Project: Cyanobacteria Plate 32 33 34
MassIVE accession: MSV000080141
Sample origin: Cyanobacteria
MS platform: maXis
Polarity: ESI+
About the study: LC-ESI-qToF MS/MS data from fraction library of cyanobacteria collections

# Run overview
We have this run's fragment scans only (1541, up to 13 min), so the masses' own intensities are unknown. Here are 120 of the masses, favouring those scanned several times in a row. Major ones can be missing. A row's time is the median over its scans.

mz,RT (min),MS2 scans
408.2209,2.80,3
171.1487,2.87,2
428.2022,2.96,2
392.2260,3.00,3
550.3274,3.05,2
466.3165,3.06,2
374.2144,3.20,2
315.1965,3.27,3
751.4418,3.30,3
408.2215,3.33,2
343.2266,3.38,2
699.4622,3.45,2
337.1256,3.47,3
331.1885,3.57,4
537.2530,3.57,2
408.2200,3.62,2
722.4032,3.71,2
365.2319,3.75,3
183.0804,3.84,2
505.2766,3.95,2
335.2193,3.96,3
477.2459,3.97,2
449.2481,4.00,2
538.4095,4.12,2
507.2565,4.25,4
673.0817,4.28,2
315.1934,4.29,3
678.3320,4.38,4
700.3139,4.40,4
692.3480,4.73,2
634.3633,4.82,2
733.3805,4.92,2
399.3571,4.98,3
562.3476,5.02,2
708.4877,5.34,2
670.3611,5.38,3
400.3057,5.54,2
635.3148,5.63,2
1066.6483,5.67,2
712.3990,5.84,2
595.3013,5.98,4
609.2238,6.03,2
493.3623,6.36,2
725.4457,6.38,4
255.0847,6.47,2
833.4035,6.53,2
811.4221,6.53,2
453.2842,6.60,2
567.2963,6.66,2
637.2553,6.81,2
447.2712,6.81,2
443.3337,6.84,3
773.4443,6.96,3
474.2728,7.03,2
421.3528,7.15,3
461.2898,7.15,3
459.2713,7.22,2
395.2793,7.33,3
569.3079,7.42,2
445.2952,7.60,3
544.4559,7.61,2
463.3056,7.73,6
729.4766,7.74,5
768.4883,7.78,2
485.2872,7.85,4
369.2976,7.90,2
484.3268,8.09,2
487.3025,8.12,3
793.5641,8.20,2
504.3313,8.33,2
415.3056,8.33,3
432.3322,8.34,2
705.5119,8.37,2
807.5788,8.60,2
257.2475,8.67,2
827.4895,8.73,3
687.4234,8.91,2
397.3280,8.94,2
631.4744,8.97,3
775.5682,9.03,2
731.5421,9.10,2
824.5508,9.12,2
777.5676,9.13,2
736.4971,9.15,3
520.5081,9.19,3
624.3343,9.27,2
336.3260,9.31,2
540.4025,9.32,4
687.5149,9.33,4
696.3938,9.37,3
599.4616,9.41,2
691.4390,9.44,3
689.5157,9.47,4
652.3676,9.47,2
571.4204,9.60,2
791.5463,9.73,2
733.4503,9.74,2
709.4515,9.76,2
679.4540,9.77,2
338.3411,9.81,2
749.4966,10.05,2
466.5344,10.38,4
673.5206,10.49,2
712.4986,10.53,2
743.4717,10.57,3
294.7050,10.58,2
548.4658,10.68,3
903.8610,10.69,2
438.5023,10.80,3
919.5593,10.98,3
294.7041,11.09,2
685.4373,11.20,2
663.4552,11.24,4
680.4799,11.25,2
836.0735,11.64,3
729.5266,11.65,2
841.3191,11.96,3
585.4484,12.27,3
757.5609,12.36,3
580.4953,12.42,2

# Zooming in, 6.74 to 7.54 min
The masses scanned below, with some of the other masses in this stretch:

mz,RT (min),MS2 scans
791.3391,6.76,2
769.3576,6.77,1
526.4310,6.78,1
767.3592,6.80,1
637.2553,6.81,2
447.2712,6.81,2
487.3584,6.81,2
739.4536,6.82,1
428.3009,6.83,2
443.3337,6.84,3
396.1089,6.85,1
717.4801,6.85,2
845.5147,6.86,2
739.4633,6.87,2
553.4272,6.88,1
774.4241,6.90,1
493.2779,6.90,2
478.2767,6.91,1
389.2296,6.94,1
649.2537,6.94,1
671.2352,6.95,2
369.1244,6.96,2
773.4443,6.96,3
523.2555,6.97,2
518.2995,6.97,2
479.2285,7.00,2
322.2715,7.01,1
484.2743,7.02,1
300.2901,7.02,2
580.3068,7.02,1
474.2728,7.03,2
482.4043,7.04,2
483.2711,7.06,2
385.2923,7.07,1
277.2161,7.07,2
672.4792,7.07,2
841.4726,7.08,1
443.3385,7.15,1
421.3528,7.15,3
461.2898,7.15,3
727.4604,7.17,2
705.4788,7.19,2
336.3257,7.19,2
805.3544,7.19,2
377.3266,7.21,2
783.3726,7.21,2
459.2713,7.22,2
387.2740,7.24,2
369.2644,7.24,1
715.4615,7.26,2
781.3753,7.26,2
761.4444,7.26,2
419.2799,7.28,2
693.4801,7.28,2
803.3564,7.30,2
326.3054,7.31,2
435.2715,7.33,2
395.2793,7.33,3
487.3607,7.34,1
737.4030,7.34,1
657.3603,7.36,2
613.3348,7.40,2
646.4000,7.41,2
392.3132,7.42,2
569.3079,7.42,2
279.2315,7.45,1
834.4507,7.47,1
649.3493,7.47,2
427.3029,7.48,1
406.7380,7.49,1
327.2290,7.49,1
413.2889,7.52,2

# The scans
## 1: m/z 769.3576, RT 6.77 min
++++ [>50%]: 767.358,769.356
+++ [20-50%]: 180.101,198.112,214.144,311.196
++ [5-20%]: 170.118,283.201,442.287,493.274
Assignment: By mass alone: 170.118 C9H16NO2+.

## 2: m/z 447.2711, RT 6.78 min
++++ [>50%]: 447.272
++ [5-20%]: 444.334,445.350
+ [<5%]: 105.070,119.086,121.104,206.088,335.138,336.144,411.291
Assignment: Ion formula probably C24H40NaO6+. A better scan would help confirm this.

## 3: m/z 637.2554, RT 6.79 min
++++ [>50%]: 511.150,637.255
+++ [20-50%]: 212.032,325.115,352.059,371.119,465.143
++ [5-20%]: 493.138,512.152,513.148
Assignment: Ion C30H45N4O5S3+, likely [M+H]+ of C30H44N4O5S3; structure open. Confidence 0.86.
Assigned peaks: m/z 637.255 precursor | m/z 513.148 C27H31NO3S3+• | m/z 511.150 C22H31N4O4S3+ | m/z 493.138 C22H29N4O3S3+ | m/z 465.143 C21H29N4O2S3+ | m/z 352.059 C15H18N3OS3+ | m/z 212.032 C8H10N3S2+

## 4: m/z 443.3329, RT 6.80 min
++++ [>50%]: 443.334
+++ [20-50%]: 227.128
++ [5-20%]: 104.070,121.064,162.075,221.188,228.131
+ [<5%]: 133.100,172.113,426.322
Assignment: By mass alone: 172.113 C12H14N+, 104.070 C4H10NO2+.

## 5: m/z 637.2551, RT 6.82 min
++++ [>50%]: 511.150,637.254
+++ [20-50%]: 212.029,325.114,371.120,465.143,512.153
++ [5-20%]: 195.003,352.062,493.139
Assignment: Ion C30H45N4O5S3+, likely [M+H]+ of C30H44N4O5S3; structure open. Confidence 0.86. Likely class: Peptidomimetics.
Assigned peaks: m/z 637.254 precursor | m/z 511.150 C22H31N4O4S3+ | m/z 493.139 C22H29N4O3S3+ | m/z 465.143 C21H29N4O2S3+ | m/z 371.120 C15H23N4O3S2+ | m/z 352.062 C15H18N3OS3+

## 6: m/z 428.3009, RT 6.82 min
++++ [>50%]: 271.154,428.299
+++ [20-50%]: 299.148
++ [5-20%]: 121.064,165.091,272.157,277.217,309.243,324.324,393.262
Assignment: Ion C23H42NO6+, likely [M+NH4]+ of C23H38O6; structure open. Confidence 0.82.
Possible structures for C23H38O6 [M+NH4]+ (probability): CC(C)(C)CC(C)(C)c1ccc(OCCOCCOCCOCCOC=O)cc1 (in silico) 0.19 | other 0.81
Assigned peaks: m/z 428.299 precursor | m/z 393.262 C23H37O5+ (loss of H2O + NH3) | m/z 309.243 C19H33O3+ | m/z 299.148 C15H23O6+ | m/z 277.217 C18H29O2+ | m/z 271.154 C14H23O5+ | m/z 165.091 C10H13O2+ | m/z 121.064 C8H9O+

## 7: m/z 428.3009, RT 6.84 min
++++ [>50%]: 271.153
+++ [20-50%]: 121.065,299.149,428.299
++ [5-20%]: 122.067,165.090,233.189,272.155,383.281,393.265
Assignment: Ion C23H42NO6+, likely [M+NH4]+ of C23H38O6; structure open. Confidence 0.82.
Possible structures for C23H38O6 [M+NH4]+ (probability): CC(C)(C)CC(C)(C)c1ccc(OCCOCCOCCOCCOC=O)cc1 (in silico) 0.19 | other 0.81
Assigned peaks: m/z 428.299 precursor | m/z 393.265 C23H37O5+ (loss of H2O + NH3) | m/z 383.281 C22H39O5+ (loss of CH3NO) | m/z 299.149 C15H23O6+ | m/z 271.153 C14H23O5+ | m/z 233.189 C16H25O+ | m/z 165.090 C10H13O2+ | m/z 121.065 C8H9O+

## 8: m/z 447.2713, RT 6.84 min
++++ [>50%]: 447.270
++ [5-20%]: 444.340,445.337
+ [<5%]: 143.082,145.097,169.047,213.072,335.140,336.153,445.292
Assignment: Ion formula probably C24H40NaO6+.

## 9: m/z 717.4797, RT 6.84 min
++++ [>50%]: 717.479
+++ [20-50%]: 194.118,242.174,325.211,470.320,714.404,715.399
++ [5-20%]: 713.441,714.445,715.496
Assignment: Ion C39H65N4O8+, likely [M+H]+ of C39H64N4O8; structure open. Confidence 0.73.
Possible structures for C39H64N4O8 [M+H]+ (probability): Veraguamide E, C#CCCCC1OC(=O)C(C(C)C)N(C)C(=O)C2CCCN2C(=O)C(C(C)CC)OC(=O)C(C(C)CC)N(C)C(=O)C(C(C)CC)NC(=O)C1C 0.29 | C#CCCCC1OC(=O)C(C(C)CC)N(C)C(=O)C2CCCN2C(=O)C(C(C)CC)OC(=O)C(C(C)CC)N(C)C(=O)C(C(C)C)NC(=O)C1C 0.10 | other 0.61
Assigned peaks: m/z 717.479 precursor | m/z 470.320 C24H44N3O6+ | m/z 325.211 C17H29N2O4+ | m/z 242.174 C13H24NO3+ | m/z 194.118 C11H16NO2+

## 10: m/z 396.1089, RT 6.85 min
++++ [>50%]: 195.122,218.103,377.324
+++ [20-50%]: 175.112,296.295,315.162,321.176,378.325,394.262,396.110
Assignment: Ion formula probably C17H27NNaO2S3+. A better scan would help confirm this.

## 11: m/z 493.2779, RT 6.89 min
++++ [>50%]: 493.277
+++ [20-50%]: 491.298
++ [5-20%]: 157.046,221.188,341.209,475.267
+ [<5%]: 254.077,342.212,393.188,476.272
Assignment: Ion C25H42NaO8+, likely [M+Na]+ of C25H42O8; structure open. Confidence 0.78.
Possible structures for C25H42O8 [M+Na]+ (probability): CCCCCC(O)C=CC1C(=O)CC(O)C1CCCCCCC(=O)OC(CO)COC(C)=O 0.15 | CCCCCC(O)C=CC1C(=O)CC(O)C1CCCCCCC(=O)OCC(CO)OC(C)=O 0.13 | CCCCCC(O)C=CC1C(=O)CC(O)C1CCCCCCC(=O)OCC(O)COC(C)=O 0.10 | other 0.62
Assigned peaks: m/z 493.277 precursor | m/z 475.267 C25H40NaO7+ (loss of H2O) | m/z 393.188 C19H30NaO7+ | m/z 221.188 C13H26NaO+ | m/z 157.046 C5H10NaO4+

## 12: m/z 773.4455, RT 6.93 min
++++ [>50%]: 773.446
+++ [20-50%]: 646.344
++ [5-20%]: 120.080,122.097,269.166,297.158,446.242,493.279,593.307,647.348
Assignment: Ion C42H62N4NaO8+, likely [M+Na]+ of C42H62N4O8; structure open. A better scan would help confirm this. Confidence 0.89.
Possible structures for C42H62N4O8 [M+Na]+ (probability): C#CCCCC1OC(=O)C(C(C)CC)N(C)C(=O)C2CCCN2C(=O)C(Cc2ccccc2)OC(=O)C(C(C)CC)N(C)C(=O)C(C(C)C)NC(=O)C1C (in silico) 0.18 | other 0.82
Assigned peaks: m/z 269.166 C17H21N2O+ | m/z 122.097 C8H12N+ | m/z 120.080 C8H10N+

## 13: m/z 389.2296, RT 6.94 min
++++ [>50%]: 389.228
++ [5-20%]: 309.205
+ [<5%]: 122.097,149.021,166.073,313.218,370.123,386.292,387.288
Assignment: Ion formula probably C21H34NaO5+. A better scan would help confirm this.

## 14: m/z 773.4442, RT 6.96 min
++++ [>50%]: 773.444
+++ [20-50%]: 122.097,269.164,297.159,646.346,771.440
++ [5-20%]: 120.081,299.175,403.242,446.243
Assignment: Ion C42H62N4NaO8+, likely [M+Na]+ of C42H62N4O8; structure open. A better scan would help confirm this. Confidence 0.78.
Possible structures for C42H62N4O8 [M+Na]+ (probability): C#CCCCC1OC(=O)C(C(C)CC)N(C)C(=O)C2CCCN2C(=O)C(Cc2ccccc2)OC(=O)C(C(C)CC)N(C)C(=O)C(C(C)C)NC(=O)C1C (in silico) 0.16 | other 0.84
Assigned peaks: m/z 122.097 C8H12N+ | m/z 120.081 C8H10N+

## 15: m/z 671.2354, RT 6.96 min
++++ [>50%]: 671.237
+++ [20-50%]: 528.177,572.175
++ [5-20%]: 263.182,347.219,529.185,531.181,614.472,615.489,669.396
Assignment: Unknown.

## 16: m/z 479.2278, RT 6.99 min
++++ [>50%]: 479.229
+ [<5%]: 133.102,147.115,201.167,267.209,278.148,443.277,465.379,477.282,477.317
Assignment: By mass alone: 133.102 C10H13+.

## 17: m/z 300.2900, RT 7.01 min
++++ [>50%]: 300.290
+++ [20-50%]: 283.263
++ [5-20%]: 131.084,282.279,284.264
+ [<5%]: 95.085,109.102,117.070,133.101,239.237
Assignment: Tentatively Palmitoylethanolamide, CCCCCCCCCCCCCCCC(=O)NCCO or a related isomer (C18H37NO2, [M+H]+). Confidence 0.61.
Assigned peaks: m/z 300.290 precursor | m/z 283.263 C18H35O2+ (loss of NH3) | m/z 282.279 C18H36NO+ (loss of H2O) | m/z 239.237 C16H31O+ (loss of C2H7NO) | m/z 133.101 C10H13+ | m/z 109.102 C8H13+ | m/z 95.085 C7H11+

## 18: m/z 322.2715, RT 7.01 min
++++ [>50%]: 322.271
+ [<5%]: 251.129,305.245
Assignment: Comes out with scan 17, and the two masses fit one molecule, C18H37NO2, as [M+H]+ there and [M+Na]+ here. The ion is then C18H37NNaO2+.

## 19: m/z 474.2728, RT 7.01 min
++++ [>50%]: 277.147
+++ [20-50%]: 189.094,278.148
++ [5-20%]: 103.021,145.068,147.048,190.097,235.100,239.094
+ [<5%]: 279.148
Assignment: Unassigned.

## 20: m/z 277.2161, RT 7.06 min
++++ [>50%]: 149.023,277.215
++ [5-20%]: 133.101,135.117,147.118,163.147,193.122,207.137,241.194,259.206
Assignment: Ion formula C18H29O2+; adduct and structure open.

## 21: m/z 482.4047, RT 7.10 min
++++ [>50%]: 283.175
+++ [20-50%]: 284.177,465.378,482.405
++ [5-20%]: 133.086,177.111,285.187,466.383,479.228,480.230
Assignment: Ion C25H56NO7+, likely [M+NH4]+ of C25H52O7; structure open. A better scan would help confirm this. Confidence 0.86.
Possible structures for C25H52O7 [M+NH4]+ (probability): CCCCCCCCCCCCCOCCOCCOCCOCCOCCOCCO 0.18 | CCCCCCCCCCCC(C)OCCOCCOCCOCCOCCOCCO (in silico) 0.08 | other 0.74
Assigned peaks: m/z 482.405 precursor | m/z 465.378 C25H53O7+ (loss of NH3) | m/z 283.175 C12H27O7+

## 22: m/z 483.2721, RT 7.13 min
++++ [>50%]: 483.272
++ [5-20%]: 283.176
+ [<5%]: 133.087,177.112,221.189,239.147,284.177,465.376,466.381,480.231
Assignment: Ion formula C27H40NaO6+; adduct and structure open. This ion alone may not settle the call.

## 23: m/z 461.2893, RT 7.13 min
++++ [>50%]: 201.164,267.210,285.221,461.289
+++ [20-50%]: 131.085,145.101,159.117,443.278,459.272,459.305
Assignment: Ion formula probably C27H41O6+.
Assigned peaks: m/z 461.289 precursor | m/z 443.278 C27H39O5+ (loss of H2O) | m/z 285.221 C20H29O+ | m/z 267.210 C20H27+ | m/z 201.164 C15H21+ | m/z 159.117 C12H15+ | m/z 145.101 C11H13+ | m/z 131.085 C10H11+

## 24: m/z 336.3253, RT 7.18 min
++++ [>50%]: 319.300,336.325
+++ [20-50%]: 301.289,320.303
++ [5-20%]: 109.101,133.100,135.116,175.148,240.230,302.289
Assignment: Ion formula probably C22H42NO+. Confidence 0.60.
Assigned peaks: m/z 336.325 precursor | m/z 319.300 C22H39O+ (loss of NH3) | m/z 301.289 C22H37+ (loss of H2O + NH3) | m/z 175.148 C13H19+ | m/z 135.116 C10H15+ | m/z 109.101 C8H13+

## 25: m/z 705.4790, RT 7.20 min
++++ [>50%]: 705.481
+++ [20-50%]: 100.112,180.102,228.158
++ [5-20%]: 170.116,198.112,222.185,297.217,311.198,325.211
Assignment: Ion C38H65N4O8+, likely [M+H]+ of C38H64N4O8; structure open. A better scan would help confirm this. Confidence 0.91.
Assigned peaks: m/z 705.481 precursor | m/z 325.211 C17H29N2O4+ | m/z 297.217 C16H29N2O3+ | m/z 222.185 C14H24NO+ | m/z 198.112 C10H16NO3+ | m/z 180.102 C10H14NO2+ | m/z 100.112 C6H14N+

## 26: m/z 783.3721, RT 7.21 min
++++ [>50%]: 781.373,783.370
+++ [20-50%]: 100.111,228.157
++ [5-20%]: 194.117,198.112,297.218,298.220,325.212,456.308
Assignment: By mass alone: 100.111 C6H14N+.

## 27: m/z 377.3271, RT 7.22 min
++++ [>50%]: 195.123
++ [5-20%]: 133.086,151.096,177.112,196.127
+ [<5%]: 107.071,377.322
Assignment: Tentatively 2-[2-[2-(2-tridecoxyethoxy)ethoxy]ethoxy]ethanol, CCCCCCCCCCCCCOCCOCCOCCOCCO or a related isomer (C21H44O5, [M+H]+). Confidence 0.57.
Assigned peaks: m/z 377.322 precursor | m/z 195.123 C8H19O5+ | m/z 151.096 C6H15O4+

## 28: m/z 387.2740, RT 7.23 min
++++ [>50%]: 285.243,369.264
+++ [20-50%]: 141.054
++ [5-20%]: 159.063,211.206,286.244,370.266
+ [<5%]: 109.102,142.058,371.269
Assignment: Ion formula probably C21H39O6+.
Assigned peaks: m/z 369.264 C21H37O5+ (loss of H2O) | m/z 285.243 C17H33O3+ | m/z 211.206 C14H27O+ | m/z 141.054 C7H9O3+

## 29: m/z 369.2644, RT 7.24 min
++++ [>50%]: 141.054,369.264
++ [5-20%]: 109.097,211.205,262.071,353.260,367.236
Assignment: Ion formula probably C21H37O5+. Confidence 0.78.
Possible structures for C21H36O5 [M+H]+ (probability): CCCCCCCCCC=C1CC(CO)(COC(=O)CC(C)C)OC1=O 0.04 | CCCC(C)CC(C)CC(C)C(O)C(C)(O)c1oc(=O)c(C)c(O)c1C (in silico) 0.03 | CCCCCC(=O)OCC1(CO)CC(=CCC(C(C)C)C(C)C)C(=O)O1 0.03 | other 0.90
Assigned peaks: m/z 369.264 precursor | m/z 211.205 C14H27O+ | m/z 141.054 C7H9O3+

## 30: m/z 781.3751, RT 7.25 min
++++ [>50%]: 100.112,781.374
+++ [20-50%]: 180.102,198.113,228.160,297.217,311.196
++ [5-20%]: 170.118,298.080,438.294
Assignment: By mass alone: 100.112 C6H14N+.

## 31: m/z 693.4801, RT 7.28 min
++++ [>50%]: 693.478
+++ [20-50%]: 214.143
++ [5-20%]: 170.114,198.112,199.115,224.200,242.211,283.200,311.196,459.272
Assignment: Ion formula probably C37H65N4O8+. Confidence 0.68.
Possible structures for C37H64N4O8 [M+H]+ (probability): Veraguamide I, (rel)-, CCCCCC1OC(=O)C(C(C)C)N(C)C(=O)C2CCCN2C(=O)C(C(C)CC)OC(=O)C(C(C)C)N(C)C(=O)C(C(C)C)N=C(O)C1C 0.17 | CCCCCCC1OC(=O)C(C(C)C)N(C)C(=O)C2CCCN2C(=O)C(C(C)C)OC(=O)C(C(C)C)N(C)C(=O)C(C(C)C)NC(=O)C1C (in silico) 0.05 | other 0.78
Assigned peaks: m/z 693.478 precursor | m/z 311.196 C16H27N2O4+ | m/z 283.200 C15H27N2O3+ | m/z 242.211 C14H28NO2+ | m/z 224.200 C14H26NO+ | m/z 214.143 C11H20NO3+ | m/z 198.112 C10H16NO3+

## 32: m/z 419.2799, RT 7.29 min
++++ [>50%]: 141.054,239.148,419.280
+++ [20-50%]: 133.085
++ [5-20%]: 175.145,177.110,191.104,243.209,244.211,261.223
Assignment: Ion formula probably C25H39O5+. This ion alone may not settle the call. Confidence 0.69.
Assigned peaks: m/z 419.280 precursor | m/z 243.209 C18H27+ | m/z 141.054 C7H9O3+

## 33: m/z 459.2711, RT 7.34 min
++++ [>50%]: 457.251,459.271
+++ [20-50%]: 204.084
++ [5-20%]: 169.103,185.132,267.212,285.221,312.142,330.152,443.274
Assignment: Ion formula probably C25H40NaO6+. This ion alone may not settle the call.

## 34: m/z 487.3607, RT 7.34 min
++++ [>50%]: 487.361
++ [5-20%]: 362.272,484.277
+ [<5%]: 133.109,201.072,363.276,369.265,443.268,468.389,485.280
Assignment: Ion formula probably C25H52NaO7+. This ion alone may not settle the call.

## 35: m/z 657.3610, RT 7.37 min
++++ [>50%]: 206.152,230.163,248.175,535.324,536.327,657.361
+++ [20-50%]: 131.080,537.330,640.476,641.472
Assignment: By mass alone: 131.080 C5H11N2O2+.

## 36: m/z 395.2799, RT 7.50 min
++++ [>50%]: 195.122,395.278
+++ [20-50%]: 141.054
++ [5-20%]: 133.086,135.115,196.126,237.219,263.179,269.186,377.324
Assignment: Ion formula probably C23H39O5+. This ion alone may not settle the call. Confidence 0.73.
Assigned peaks: m/z 395.278 precursor | m/z 263.179 C20H23+ | m/z 195.122 C8H19O5+ | m/z 141.054 C7H9O3+

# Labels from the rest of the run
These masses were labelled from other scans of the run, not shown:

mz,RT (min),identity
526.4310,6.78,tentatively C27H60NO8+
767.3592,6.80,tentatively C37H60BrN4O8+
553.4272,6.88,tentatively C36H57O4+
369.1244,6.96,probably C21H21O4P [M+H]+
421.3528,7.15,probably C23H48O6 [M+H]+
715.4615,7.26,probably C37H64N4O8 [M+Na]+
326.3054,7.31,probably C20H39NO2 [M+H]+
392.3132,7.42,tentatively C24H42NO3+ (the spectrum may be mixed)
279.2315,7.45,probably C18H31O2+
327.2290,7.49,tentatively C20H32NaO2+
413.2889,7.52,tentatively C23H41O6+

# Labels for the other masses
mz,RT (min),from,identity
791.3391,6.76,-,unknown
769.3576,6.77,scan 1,unknown
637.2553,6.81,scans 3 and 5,probably C30H44N4O5S3 [M+H]+
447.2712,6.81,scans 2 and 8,tentatively C24H40NaO6+
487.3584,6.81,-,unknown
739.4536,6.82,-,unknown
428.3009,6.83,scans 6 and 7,probably C23H38O6 [M+NH4]+
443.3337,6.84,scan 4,unknown
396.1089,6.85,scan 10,tentatively C17H27NNaO2S3+
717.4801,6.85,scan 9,probably C39H64N4O8 [M+H]+
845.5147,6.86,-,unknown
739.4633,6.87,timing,probably [M+Na]+ of the molecule that gives 717.4801 (C39H64N4O8)
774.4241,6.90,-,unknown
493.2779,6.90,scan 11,probably C25H42O8 [M+Na]+
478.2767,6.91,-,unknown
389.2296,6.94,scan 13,tentatively C21H34NaO5+
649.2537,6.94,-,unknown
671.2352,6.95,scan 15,unknown
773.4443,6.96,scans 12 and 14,probably C42H62N4O8 [M+Na]+
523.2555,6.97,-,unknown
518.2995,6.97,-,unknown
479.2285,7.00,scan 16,unknown
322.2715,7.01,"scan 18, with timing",probably [M+Na]+ of the molecule that gives 300.2901 (tentatively Palmitoylethanolamide or an isomer)
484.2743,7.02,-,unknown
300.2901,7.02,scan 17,"tentatively Palmitoylethanolamide or an isomer, C18H37NO2 [M+H]+"
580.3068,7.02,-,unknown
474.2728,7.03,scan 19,unknown
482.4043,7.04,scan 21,probably C25H52O7 [M+NH4]+
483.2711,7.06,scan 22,probably C27H40NaO6+
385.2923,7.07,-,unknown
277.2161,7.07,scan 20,probably C18H29O2+
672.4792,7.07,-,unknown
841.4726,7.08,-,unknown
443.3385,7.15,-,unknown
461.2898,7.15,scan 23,tentatively C27H41O6+
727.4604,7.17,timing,probably [M+Na]+ of the molecule that gives 705.4788 (C38H64N4O8)
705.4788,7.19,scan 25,probably C38H64N4O8 [M+H]+
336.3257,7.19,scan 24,tentatively C22H42NO+
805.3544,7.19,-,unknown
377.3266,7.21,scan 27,"tentatively 2-[2-[2-(2-tridecoxyethoxy)ethoxy]ethoxy]ethanol or an isomer, C21H44O5 [M+H]+, usually a lab contaminant"
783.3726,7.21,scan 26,unknown
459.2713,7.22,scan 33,tentatively C25H40NaO6+
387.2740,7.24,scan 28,tentatively C21H39O6+
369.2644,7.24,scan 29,tentatively C21H37O5+
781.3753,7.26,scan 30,unknown
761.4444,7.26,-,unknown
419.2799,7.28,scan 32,tentatively C25H39O5+
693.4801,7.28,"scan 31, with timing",probably [M+H]+ of the molecule that gives 715.4615 (C37H64N4O8)
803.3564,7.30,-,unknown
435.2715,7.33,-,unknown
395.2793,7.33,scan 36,tentatively C23H39O5+
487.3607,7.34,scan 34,tentatively C25H52NaO7+
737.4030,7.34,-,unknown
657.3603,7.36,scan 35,unknown
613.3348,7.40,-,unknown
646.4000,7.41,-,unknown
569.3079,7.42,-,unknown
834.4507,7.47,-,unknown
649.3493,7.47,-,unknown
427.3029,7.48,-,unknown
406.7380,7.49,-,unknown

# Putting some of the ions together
- At 6.85 min, 2 masses probably come from one molecule, C39H64N4O8: 717.4801 [M+H]+ and 739.4633 [M+Na]+.
- At 7.02 min, 2 masses probably come from one molecule, tentatively Palmitoylethanolamide or an isomer (C18H37NO2): 300.2901 [M+H]+ and 322.2715 [M+Na]+.
- At 7.19 min, 2 masses probably come from one molecule, C38H64N4O8: 705.4788 [M+H]+ and 727.4604 [M+Na]+.
- At 7.26 min, 2 masses probably come from one molecule, C37H64N4O8: 715.4615 [M+Na]+ and 693.4801 [M+H]+.